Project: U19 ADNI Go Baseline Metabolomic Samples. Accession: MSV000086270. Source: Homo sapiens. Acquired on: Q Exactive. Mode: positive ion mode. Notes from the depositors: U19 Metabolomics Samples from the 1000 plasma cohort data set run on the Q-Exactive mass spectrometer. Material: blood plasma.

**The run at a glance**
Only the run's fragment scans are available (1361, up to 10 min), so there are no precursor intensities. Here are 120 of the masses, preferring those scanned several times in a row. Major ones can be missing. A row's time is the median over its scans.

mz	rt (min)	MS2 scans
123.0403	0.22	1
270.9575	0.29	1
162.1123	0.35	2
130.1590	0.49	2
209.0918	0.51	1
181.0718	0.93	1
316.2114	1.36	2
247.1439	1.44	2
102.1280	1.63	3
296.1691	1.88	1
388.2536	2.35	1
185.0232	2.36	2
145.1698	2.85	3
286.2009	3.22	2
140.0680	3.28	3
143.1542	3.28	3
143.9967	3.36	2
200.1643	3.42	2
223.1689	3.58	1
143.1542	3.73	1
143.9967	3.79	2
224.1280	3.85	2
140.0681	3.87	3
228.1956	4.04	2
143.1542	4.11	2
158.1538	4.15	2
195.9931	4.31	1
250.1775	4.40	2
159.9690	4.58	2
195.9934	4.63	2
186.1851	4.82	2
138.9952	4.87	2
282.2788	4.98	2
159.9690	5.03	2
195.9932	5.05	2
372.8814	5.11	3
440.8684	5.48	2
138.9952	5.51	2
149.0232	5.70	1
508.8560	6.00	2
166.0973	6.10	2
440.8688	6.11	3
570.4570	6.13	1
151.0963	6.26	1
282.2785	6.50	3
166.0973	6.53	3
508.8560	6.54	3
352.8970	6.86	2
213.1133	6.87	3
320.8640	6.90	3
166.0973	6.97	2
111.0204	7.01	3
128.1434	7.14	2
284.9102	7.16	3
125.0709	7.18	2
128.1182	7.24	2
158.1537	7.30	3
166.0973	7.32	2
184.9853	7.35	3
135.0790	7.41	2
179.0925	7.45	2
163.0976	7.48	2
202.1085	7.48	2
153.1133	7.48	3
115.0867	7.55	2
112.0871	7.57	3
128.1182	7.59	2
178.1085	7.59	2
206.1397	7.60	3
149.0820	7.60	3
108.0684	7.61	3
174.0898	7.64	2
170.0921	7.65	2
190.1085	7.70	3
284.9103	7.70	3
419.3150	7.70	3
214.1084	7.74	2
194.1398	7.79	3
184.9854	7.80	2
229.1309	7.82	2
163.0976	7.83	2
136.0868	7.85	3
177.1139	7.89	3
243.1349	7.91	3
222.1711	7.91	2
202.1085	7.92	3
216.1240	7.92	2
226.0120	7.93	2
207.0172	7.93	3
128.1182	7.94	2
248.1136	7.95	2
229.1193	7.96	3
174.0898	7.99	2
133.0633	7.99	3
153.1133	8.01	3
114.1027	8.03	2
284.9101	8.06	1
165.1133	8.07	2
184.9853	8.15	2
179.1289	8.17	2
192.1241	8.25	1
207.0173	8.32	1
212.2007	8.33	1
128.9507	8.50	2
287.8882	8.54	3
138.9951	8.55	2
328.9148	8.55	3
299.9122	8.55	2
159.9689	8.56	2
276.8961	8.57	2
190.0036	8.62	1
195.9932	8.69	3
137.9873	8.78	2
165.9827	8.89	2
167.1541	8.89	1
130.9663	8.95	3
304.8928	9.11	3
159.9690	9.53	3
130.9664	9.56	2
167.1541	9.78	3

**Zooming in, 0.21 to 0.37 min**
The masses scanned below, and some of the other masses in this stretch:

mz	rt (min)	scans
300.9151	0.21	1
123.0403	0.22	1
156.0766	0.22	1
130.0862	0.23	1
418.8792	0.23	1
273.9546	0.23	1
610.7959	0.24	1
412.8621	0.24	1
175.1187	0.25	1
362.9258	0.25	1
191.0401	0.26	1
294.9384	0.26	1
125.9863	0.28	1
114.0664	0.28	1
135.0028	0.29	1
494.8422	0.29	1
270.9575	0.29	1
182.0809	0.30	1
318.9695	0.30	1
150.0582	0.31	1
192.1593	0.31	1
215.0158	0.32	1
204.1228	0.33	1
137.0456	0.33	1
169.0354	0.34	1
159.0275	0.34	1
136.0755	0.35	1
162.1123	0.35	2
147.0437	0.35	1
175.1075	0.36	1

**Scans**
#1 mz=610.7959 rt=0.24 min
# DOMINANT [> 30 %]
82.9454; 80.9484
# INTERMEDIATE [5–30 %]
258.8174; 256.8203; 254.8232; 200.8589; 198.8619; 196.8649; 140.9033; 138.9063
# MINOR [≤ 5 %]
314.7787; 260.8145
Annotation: Likely inorganic or metal-containing ion. (p = 0.80)

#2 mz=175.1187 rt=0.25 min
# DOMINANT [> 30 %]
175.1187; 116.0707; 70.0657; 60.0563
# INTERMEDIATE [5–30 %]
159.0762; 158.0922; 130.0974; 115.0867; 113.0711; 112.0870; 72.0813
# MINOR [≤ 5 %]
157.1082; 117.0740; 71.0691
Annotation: [M+H]+ of C6H14N4O2; best candidate, uncertain: Arginine, NC(N)=NCCCC(N)C(=O)O. (p = 0.68). Likely class: Carboxylic acids and derivatives.
Annotated peaks:
  70.0657: C4H8N+
  72.0813: C4H10N+
  112.0870: C5H10N3+ (CH5NO2 lost)
  113.0711: C5H9N2O+ (CH6N2O lost)
  115.0867: C5H11N2O+ (CH4N2O lost)
  116.0707: C5H10NO2+ (CH5N3 lost)
  130.0974: C5H12N3O+ (CH3NO lost)
  157.1082: C6H13N4O+ (H2O lost)
  158.0922: C6H12N3O2+ (NH3 lost)
  175.1187: C6H15N4O2+ (precursor)
Ranked candidates for C6H14N4O2 [M+H]+:
  Arginine, NC(N)=NCCCC(N)C(=O)O: 0.68
  other: 0.32

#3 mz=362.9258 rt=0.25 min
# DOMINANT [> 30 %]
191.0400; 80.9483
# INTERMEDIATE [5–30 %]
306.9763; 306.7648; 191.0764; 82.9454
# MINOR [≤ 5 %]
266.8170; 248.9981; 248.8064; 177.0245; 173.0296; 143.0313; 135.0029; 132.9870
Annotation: Likely salt cluster ion. This scan alone may not settle the call. (p = 0.78)

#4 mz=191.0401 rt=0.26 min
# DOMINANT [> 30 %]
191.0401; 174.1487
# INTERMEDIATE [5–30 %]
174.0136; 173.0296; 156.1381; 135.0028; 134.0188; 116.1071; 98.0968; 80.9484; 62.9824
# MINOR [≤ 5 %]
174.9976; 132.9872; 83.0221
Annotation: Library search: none. No confident formula. Losses from the precursor: NH3 to 174.0136, H2O to 173.0296.

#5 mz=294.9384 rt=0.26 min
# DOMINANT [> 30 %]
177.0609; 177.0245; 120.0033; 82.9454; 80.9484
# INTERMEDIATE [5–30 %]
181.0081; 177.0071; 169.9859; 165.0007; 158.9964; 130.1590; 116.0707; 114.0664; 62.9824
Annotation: Likely salt cluster ion. This scan alone may not settle the call. (p = 0.78)

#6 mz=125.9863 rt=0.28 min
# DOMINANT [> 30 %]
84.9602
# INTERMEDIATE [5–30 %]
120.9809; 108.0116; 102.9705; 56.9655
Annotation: Probably not a sample metabolite as such: calcium adduct ion, CaC3H4NO2+. (p = 0.65)

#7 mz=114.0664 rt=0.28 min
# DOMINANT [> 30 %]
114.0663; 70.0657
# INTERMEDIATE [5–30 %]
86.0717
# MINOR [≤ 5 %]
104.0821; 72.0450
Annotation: Ion formula C4H8N3O+; adduct and structure open.

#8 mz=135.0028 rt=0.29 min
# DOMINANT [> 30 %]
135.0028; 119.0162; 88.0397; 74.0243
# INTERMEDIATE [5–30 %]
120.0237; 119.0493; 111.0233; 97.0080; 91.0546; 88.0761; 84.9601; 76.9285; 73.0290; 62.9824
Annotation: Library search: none. No confident formula.

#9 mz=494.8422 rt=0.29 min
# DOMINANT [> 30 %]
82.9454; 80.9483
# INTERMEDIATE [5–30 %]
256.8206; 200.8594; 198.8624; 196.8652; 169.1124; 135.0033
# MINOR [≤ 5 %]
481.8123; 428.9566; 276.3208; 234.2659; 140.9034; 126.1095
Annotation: Likely inorganic or metal-containing ion. (p = 0.80)

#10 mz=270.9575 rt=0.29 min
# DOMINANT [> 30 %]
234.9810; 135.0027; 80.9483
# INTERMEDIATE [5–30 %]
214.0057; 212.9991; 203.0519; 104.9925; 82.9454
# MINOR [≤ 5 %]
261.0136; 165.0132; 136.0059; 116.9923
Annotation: Likely inorganic or metal-containing ion. This scan alone may not settle the call. (p = 0.78)

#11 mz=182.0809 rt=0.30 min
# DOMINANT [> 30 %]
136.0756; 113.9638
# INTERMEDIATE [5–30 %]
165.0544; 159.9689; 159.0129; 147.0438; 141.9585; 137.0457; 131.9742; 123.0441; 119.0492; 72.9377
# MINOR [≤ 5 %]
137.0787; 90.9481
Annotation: Ion formula C9H12NO3+; adduct and structure open. Much of the strong signal is not assigned to this ion.

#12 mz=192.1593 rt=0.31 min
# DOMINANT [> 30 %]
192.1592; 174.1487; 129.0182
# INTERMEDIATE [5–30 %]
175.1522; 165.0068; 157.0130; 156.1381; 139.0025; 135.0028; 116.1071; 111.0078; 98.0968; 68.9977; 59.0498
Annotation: Ion formula C9H22NO3+; adduct and structure open.

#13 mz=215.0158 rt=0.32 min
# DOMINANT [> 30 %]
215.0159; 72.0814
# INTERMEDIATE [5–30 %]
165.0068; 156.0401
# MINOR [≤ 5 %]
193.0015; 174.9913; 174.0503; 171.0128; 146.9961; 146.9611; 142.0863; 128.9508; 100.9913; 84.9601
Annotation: Ion formula probably C6H8NaO7+.

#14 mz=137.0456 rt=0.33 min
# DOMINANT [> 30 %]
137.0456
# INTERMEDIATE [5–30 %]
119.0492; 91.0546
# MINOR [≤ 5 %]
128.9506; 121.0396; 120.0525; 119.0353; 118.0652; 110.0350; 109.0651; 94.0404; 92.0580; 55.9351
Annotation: Ion formula C5H5N4O+; adduct and structure open.

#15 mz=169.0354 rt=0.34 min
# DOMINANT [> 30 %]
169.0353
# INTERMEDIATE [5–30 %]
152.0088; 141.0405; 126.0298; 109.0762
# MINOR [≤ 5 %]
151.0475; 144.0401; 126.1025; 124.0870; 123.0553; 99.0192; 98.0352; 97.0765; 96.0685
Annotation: Likely Uric acid, O=c1[nH]c(=O)c2[nH]c(O)nc2[nH]1 (C5H4N4O3, [M+H]+). (p = 0.85). Likely class: Imidazopyrimidines.
Annotated peaks:
  98.0352: C3H4N3O+ (C2HNO2 lost)
  99.0192: C3H3N2O2+ (C2H2N2O lost)
  126.0298: C4H4N3O2+ (HNCO lost)
  141.0405: C4H5N4O2+ (CO lost)
  169.0353: C5H5N4O3+ (precursor)
Ranked candidates for C5H4N4O3 [M+H]+:
  Uric acid, O=c1[nH]c(=O)c2[nH]c(O)nc2[nH]1: 0.85
  2,4-dihydro-1H-pyrazolo[4,3-d]pyrimidine-3,5,7-trione, O=c1[nH]c(=O)c2[nH][nH]c(=O)c2[nH]1: 0.04
  other: 0.11

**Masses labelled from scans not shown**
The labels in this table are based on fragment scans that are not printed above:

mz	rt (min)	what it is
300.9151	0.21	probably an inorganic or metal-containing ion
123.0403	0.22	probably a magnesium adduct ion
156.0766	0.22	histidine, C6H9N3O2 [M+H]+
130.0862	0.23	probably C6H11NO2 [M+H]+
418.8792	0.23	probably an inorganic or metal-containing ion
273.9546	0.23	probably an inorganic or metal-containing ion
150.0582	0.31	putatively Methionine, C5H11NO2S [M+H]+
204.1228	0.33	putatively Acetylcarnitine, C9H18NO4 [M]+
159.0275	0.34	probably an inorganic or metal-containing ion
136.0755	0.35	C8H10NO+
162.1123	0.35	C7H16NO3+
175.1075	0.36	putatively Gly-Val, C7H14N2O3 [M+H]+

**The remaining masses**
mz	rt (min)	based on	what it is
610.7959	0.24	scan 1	probably an inorganic or metal-containing ion
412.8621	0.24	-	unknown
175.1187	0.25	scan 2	tentatively Arginine, C6H14N4O2 [M+H]+
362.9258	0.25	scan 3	probably a salt cluster ion
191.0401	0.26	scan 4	unknown
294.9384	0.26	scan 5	probably a salt cluster ion
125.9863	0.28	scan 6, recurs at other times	probably a calcium adduct ion (perhaps background, or a peak's tail)
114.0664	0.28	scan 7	probably C4H8N3O+
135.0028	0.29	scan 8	unknown
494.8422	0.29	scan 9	probably an inorganic or metal-containing ion
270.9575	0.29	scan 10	probably an inorganic or metal-containing ion
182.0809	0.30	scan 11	probably C9H12NO3+ (the spectrum may be mixed)
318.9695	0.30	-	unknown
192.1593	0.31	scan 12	probably C9H22NO3+
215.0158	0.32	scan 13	tentatively C6H8NaO7+
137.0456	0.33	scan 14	probably C5H5N4O+
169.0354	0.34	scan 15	likely Uric acid, C5H4N4O3 [M+H]+
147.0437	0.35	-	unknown